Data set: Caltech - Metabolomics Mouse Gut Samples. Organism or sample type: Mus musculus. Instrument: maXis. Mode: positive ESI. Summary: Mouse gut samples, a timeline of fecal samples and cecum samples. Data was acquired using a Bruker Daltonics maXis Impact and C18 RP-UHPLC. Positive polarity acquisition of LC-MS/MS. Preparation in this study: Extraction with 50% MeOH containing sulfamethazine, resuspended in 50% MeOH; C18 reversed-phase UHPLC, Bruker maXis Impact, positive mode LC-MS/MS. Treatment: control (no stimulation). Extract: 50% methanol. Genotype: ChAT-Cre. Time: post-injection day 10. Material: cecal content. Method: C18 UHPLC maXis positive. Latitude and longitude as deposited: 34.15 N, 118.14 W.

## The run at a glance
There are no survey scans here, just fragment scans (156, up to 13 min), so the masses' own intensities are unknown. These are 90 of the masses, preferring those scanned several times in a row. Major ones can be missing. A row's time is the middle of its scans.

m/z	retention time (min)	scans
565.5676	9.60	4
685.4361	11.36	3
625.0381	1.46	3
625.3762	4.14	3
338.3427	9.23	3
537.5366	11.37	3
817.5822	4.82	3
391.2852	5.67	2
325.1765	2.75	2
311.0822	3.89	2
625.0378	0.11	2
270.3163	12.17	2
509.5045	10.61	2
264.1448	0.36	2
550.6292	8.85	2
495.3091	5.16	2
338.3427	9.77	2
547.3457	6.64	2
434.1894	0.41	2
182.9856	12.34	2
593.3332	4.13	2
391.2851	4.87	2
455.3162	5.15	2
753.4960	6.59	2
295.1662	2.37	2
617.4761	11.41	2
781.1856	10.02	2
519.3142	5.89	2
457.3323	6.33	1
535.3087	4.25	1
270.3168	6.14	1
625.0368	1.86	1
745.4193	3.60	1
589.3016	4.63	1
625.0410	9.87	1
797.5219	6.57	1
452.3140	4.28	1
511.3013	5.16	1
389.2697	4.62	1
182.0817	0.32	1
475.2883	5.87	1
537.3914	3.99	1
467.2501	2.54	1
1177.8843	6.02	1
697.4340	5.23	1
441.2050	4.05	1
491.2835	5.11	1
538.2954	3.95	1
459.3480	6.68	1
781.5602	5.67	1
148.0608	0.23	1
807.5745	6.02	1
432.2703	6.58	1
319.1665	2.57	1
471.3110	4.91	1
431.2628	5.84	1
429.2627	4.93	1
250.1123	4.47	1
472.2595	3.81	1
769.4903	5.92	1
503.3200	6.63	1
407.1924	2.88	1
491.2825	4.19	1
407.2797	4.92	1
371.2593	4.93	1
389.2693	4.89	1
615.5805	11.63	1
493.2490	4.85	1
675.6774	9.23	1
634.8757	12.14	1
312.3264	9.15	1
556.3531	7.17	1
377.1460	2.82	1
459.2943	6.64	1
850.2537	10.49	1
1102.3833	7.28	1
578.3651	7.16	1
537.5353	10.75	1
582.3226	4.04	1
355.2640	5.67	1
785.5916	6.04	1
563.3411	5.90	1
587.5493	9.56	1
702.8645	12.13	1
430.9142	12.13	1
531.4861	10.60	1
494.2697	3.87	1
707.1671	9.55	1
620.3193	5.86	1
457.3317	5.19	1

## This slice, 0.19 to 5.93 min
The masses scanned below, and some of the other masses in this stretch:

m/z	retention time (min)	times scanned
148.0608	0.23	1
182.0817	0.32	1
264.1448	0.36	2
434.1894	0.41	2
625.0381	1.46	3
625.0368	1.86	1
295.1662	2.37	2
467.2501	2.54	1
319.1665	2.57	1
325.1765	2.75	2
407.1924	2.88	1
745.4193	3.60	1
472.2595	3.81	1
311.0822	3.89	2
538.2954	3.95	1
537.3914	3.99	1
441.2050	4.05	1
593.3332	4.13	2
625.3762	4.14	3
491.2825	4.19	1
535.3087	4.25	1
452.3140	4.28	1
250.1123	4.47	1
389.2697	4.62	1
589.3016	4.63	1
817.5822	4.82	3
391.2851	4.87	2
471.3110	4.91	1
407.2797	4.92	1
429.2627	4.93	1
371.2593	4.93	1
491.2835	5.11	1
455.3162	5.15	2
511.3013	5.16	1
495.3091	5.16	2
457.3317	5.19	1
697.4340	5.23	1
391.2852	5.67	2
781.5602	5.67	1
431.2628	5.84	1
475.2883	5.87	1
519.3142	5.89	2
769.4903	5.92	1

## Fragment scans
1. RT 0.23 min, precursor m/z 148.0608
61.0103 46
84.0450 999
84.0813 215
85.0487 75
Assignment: Ion C5H10NO4+, likely [M+H]+ of C5H9NO4; structure open.
Structure candidates for C5H9NO4 [M+H]+, most likely first: glutamic acid, NC(CCC(=O)O)C(=O)O: 0.44 | 4-Hydroxyglutamate semialdehyde, NC(CC(O)C=O)C(=O)O: 0.15 | not listed: 0.41
Peaks: m/z 84.0450 C4H6NO+ loss of CH2O2 + H2O

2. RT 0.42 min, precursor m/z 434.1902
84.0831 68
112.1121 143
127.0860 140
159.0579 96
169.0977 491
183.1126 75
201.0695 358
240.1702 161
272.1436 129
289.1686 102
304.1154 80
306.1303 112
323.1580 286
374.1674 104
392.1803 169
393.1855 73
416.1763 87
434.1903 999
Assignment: Ion C17H32N5O4S2+, likely [M+H]+ of C17H31N5O4S2; structure open.
Peaks: m/z 112.1121 C7H14N+ | m/z 169.0977 C8H13N2O2+ | m/z 183.1126 C9H15N2O2+ | m/z 201.0695 C8H13N2O2S+ | m/z 272.1436 C12H22N3O2S+ | m/z 304.1154 C12H22N3O2S2+ | m/z 306.1303 C12H24N3O2S2+ | m/z 323.1580 C12H27N4O2S2+ | m/z 392.1803 C15H30N5O3S2+ loss of C2H2O | m/z 434.1903 C17H32N5O4S2+ precursor

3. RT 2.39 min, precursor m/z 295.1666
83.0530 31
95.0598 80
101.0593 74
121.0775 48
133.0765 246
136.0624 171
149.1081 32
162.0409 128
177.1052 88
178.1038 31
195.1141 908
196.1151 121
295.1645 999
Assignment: Composition C15H23N2O4+; not identified further. This scan alone may not settle the call.
Peaks: m/z 95.0598 C5H7N2+ | m/z 101.0593 C5H9O2+ | m/z 133.0765 C8H9N2+ | m/z 195.1141 C10H15N2O2+ | m/z 295.1645 C15H23N2O4+ precursor

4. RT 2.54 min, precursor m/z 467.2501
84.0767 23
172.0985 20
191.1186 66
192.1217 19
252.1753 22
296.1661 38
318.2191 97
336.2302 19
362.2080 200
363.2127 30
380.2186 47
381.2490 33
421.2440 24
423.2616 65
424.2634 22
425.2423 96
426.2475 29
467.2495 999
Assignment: Ion formula probably C22H35N4O7+.
Structure candidates for C22H34N4O7 [M+H]+, most likely first: CC(=O)NC(CCCCN=c1ccn(CCCCC(NC(C)=O)C(=O)O)c(C)c1O)C(=O)O: 0.23 | not listed: 0.77
Peaks: m/z 191.1186 C11H15N2O+ | m/z 252.1753 C18H22N+ | m/z 296.1661 C19H22NO2+ | m/z 318.2191 C18H28N3O2+ | m/z 336.2302 C18H30N3O3+ | m/z 362.2080 C19H28N3O4+ | m/z 380.2186 C19H30N3O5+ loss of C3H5NO2 | m/z 423.2616 C21H35N4O5+ loss of CO2 | m/z 467.2495 C22H35N4O7+ precursor

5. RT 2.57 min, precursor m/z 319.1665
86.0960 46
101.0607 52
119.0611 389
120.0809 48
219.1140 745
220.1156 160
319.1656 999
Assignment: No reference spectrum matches. Ranked ion formulas (unconfirmed): C17H23N2O4+, score 0.24. By mass alone: 120.0809 C8H10N+, 119.0611 C7H7N2+, 101.0607 C5H9O2+.

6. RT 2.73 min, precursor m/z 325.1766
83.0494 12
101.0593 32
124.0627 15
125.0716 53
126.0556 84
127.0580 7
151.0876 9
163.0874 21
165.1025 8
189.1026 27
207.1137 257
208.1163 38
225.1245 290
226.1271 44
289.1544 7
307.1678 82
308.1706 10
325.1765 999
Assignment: Ion C16H25N2O5+, likely [M+H]+ of C16H24N2O5; structure open. This scan alone may not settle the call.
Structure candidates for C16H24N2O5 [M+H]+, most likely first: Z-DAP(BOC)-OL, CC(C)(C)OC(=O)NCC(CO)NC(=O)OCc1ccccc1: 0.09 | CC(C)(C)OC(=O)NC(CO)CNC(=O)OCc1ccccc1: 0.06 | not listed: 0.85
Peaks: m/z 83.0494 C5H7O+ | m/z 101.0593 C5H9O2+ | m/z 125.0716 C6H9N2O+ | m/z 126.0556 C6H8NO2+ | m/z 163.0874 C9H11N2O+ | m/z 189.1026 C11H13N2O+ | m/z 207.1137 C11H15N2O2+ | m/z 225.1245 C11H17N2O3+ | m/z 325.1765 C16H25N2O5+ precursor

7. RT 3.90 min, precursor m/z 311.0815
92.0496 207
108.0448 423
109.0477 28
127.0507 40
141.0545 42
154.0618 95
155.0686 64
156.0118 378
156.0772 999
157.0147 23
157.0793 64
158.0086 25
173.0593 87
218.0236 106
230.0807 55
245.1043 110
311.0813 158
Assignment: Likely Sulfadimethoxine, COc1cc(NS(=O)(=O)c2ccc(N)cc2)nc(OC)n1 (C12H14N4O4S, [M+H]+). Class: Benzene and substituted derivatives.
Structure candidates for C12H14N4O4S [M+H]+, most likely first: Sulfadimethoxine, COc1cc(NS(=O)(=O)c2ccc(N)cc2)nc(OC)n1: 0.79 | sulphamoprine, COc1cc(OC)nc(NS(=O)(=O)c2ccc(N)cc2)n1: 0.09 | Sulfadoxine, COc1ncnc(NS(=O)(=O)c2ccc(N)cc2)c1OC: 0.05 | not listed: 0.07
Peaks: m/z 92.0496 C6H6N+ (piece *c1ccc(N)cc1) | m/z 108.0448 C6H6NO+ | m/z 141.0545 C7H9O3+ | m/z 154.0618 C6H8N3O2+ (piece *Nc1cc(OC)nc(OC)n1) | m/z 156.0118 C6H6NO2S+ (piece *S(=O)(=O)c1ccc(N)cc1) | m/z 156.0772 C6H10N3O2+ (piece *Nc1cc(OC)nc(OC)n1) | m/z 218.0236 C6H8N3O4S+ (piece *S(=O)(=O)Nc1cc(OC)nc(OC)n1) | m/z 245.1043 C12H13N4O2+ loss of H2O2S | m/z 311.0813 C12H15N4O4S+ precursor

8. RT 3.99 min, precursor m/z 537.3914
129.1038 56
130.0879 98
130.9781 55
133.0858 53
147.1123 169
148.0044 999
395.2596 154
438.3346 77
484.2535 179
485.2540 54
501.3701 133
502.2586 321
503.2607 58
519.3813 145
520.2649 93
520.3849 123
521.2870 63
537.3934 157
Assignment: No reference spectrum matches. No confident formula. Neutral losses: H2O to 519.3813, 2 H2O to 501.3701.

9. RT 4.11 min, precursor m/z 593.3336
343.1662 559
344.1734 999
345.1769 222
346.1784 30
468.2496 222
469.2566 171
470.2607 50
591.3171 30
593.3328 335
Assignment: Ion C33H45N4O6+, likely [M+H]+ of C33H44N4O6; structure open.
Structure candidates for C33H44N4O6 [M+H]+, most likely first: CCC1=C(C)C(Cc2[nH]c(C=C3N=C(CC4NC(=O)C(C)C4CC)C(C)=C3CCC(=O)O)c(CCC(=O)O)c2C)NC1=O (in silico): 0.16 | not listed: 0.84
Peaks: m/z 343.1662 C19H23N2O4+ | m/z 344.1734 C19H24N2O4+• | m/z 468.2496 C26H34N3O5+ | m/z 593.3328 C33H45N4O6+ precursor

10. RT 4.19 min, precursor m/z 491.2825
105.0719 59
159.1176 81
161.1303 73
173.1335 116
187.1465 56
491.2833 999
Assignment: Ion formula probably C27H40N4NaOS+.
Structure candidates for C27H40N4OS [M+Na]+, most likely first: CCC(CC)(c1ccc(CC(C)C(C)(O)C(C)(C)C)c(C)c1)c1cc(C)c(-c2nn[nH]n2)s1: 0.11 | not listed: 0.89
Peaks: m/z 159.1176 C12H15+ | m/z 173.1335 C13H17+ | m/z 491.2833 C27H40N4NaOS+ precursor

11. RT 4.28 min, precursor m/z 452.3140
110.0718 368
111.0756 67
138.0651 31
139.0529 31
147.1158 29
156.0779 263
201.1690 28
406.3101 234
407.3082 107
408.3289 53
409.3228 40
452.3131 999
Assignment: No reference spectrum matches. No confident formula. Neutral losses: CH2O2 to 406.3101. By mass alone: 110.0718 C5H8N3+. Possible markers: 110.0718 (histidine immonium).

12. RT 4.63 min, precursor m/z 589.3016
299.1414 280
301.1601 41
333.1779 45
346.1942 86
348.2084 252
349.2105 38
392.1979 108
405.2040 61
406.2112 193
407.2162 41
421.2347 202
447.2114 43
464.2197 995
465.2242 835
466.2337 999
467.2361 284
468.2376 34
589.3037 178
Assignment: Ion C33H41N4O6+, likely [M+H]+ of C33H40N4O6; structure open.
Structure candidates for C33H40N4O6 [M+H]+, most likely first: CC=C1C(=CC2=NC(=Cc3[nH]c(CC4NC(=O)C(CC)=C4C)c(C)c3CCC(=O)O)C(CCC(=O)O)=C2C)NC(=O)C1C (in silico): 0.13 | not listed: 0.87
Peaks: m/z 301.1601 C22H21O+ | m/z 333.1779 C13H25N4O6+ | m/z 348.2084 C22H26N3O+ | m/z 392.1979 C23H26N3O3+ | m/z 405.2040 C21H29N2O6+ | m/z 406.2112 C21H30N2O6+• | m/z 421.2347 C22H33N2O6+ | m/z 464.2197 C26H30N3O5+ | m/z 466.2337 C26H32N3O5+ | m/z 589.3037 C33H41N4O6+ precursor

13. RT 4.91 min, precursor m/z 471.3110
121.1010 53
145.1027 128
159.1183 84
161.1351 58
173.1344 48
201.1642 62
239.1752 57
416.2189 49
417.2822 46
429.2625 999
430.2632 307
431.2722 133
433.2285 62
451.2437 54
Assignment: Composition C29H43O5+; not identified further. This scan alone may not settle the call.

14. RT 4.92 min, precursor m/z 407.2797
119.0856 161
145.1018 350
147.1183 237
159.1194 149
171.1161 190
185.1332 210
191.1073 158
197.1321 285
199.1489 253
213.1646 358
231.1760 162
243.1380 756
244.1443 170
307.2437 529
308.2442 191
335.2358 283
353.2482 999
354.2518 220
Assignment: Putatively 3-alpha-7-beta-12-keto (C24H38O5, [M+H]+): CC(CCC(=O)O)C1CCC2C3C(O)CC4CC(O)CCC4(C)C3CC(=O)C12C.
Peaks: m/z 119.0856 C9H11+ | m/z 145.1018 C11H13+ | m/z 147.1183 C11H15+ | m/z 185.1332 C14H17+ | m/z 191.1073 C12H15O2+ | m/z 199.1489 C15H19+ | m/z 213.1646 C16H21+ | m/z 231.1760 C16H23O+ | m/z 307.2437 C23H31+ | m/z 353.2482 C24H33O2+ loss of 3 H2O

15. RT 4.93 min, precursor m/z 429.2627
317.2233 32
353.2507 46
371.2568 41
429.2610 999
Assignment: Elutes with scan 14, and together they fit one molecule, C24H38O5, as [M+H]+ there and [M+Na]+ here. So this ion is probably C24H38NaO5+.

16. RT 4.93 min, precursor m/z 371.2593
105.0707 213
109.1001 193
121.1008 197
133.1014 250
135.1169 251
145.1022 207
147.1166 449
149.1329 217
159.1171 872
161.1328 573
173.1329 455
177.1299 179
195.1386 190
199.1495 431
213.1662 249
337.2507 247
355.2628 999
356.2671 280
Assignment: Elutes with scan 14, and the two masses fit one molecule, C24H38O5, as [M+H]+ there and [M+H-2H2O]+ here. That would make the ion C24H35O3+.
Peaks: m/z 105.0707 C8H9+ | m/z 121.1008 C9H13+ | m/z 133.1014 C10H13+ | m/z 135.1169 C10H15+ | m/z 145.1022 C11H13+ | m/z 147.1166 C11H15+ | m/z 149.1329 C11H17+ | m/z 159.1171 C12H15+ | m/z 161.1328 C12H17+ | m/z 173.1329 C13H17+ | m/z 195.1386 C12H19O2+ | m/z 199.1495 C15H19+

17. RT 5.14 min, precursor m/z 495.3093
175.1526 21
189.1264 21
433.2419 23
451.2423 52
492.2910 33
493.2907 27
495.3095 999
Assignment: Composition C29H44NaO5+; not identified further. This ion alone may not settle the call.

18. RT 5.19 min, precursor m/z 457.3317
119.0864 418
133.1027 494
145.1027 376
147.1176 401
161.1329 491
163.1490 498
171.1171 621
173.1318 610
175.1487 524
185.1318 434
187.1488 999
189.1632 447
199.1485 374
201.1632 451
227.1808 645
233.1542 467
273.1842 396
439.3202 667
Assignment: Ion C29H45O4+, likely [M+H]+ of C29H44O4; structure open.
Structure candidates for C29H44O4 [M+H]+, most likely first: 30-Norhederagenin, C=C1CCC2(C(=O)O)CCC3(C)C(=CCC4C5(C)CCC(O)C(C)(CO)C5CCC43C)C2C1: 0.17 | not listed: 0.83
Peaks: m/z 119.0864 C9H11+ | m/z 147.1176 C11H15+ | m/z 161.1329 C12H17+ | m/z 163.1490 C12H19+ | m/z 171.1171 C13H15+ | m/z 175.1487 C13H19+ | m/z 187.1488 C14H19+ | m/z 199.1485 C15H19+ | m/z 227.1808 C17H23+ | m/z 233.1542 C15H21O2+

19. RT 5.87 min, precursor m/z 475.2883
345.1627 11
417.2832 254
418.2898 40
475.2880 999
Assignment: Ion C22H44NaO9+, likely [M+Na]+ of C22H44O9; structure open. This scan alone may not settle the call.
Structure candidates for C22H44O9 [M+Na]+, most likely first: CCCCCCCCOCCOCCOCCOCCOCCOCCOCC(=O)O: 0.33 | not listed: 0.67
Peaks: m/z 417.2832 C20H42NaO7+ loss of C2H2O2 | m/z 475.2880 C22H44NaO9+ precursor

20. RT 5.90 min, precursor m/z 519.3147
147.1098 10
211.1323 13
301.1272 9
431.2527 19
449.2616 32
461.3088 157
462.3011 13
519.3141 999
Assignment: Tentatively CCCCCCCCOCCOCCOCCOCCOCCOCCOCCOCC(=O)O (C24H48O10, [M+Na]+). This scan alone may not settle the call.
Structure candidates for C24H48O10 [M+Na]+, most likely first: CCCCCCCCOCCOCCOCCOCCOCCOCCOCCOCC(=O)O: 0.54 | not listed: 0.46
Peaks: m/z 301.1272 C12H22NaO7+ | m/z 461.3088 C22H46NaO8+ loss of C2H2O2 | m/z 519.3141 C24H48NaO10+ precursor

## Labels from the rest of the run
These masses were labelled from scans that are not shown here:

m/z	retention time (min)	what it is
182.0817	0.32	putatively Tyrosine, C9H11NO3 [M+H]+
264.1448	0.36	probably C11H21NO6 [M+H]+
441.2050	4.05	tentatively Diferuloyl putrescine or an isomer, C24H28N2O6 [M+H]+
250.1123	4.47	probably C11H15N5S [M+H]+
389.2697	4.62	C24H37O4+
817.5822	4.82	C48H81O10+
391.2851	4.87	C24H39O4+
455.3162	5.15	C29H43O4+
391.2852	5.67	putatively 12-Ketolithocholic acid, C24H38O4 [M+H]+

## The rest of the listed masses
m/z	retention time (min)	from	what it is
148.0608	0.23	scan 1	probably C5H9NO4 [M+H]+
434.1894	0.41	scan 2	probably C17H31N5O4S2 [M+H]+
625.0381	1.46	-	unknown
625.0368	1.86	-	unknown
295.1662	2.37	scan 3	probably C15H23N2O4+
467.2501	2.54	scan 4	tentatively C22H35N4O7+
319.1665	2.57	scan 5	unknown
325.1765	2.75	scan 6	probably C16H24N2O5 [M+H]+
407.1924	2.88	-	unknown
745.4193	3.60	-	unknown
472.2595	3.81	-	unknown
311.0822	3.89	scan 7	likely Sulfadimethoxine, C12H14N4O4S [M+H]+, often an added standard
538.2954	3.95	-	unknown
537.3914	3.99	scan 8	unknown
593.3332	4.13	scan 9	probably C33H44N4O6 [M+H]+
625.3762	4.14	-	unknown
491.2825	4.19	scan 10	tentatively C27H40N4NaOS+
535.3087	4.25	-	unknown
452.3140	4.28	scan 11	unknown
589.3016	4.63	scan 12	probably C33H40N4O6 [M+H]+
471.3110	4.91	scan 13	probably C29H43O5+
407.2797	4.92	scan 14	putatively 3-alpha-7-beta-12-keto, C24H38O5 [M+H]+
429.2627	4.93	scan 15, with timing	probably [M+Na]+ of the molecule that gives 407.2797 (putatively 3-alpha-7-beta-12-keto)
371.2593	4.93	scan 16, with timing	probably [M+H-2H2O]+ of the molecule that gives 407.2797 (putatively 3-alpha-7-beta-12-keto)
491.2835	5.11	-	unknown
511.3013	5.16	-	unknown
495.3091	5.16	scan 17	probably C29H44NaO5+
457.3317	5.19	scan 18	probably C29H44O4 [M+H]+
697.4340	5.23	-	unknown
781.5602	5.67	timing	probably [2M+H]+ of the molecule that gives 391.2852 (putatively 12-Ketolithocholic acid)
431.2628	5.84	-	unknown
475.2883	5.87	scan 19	probably C22H44O9 [M+Na]+
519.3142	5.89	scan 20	tentatively CCCCCCCCOCCOCCOCCOCCOCCOCCOCCOCC(=O)O, C24H48O10 [M+Na]+, usually a lab contaminant
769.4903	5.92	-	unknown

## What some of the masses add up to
- At 4.92 min, 3 masses probably come from one molecule, putatively 3-alpha-7-beta-12-keto (C24H38O5): 407.2797 [M+H]+, 429.2627 [M+Na]+ and 371.2593 [M+H-2H2O]+.
- At 5.67 min, 2 masses probably come from one molecule, putatively 12-Ketolithocholic acid (C24H38O4): 391.2852 [M+H]+ and 781.5602 [2M+H]+.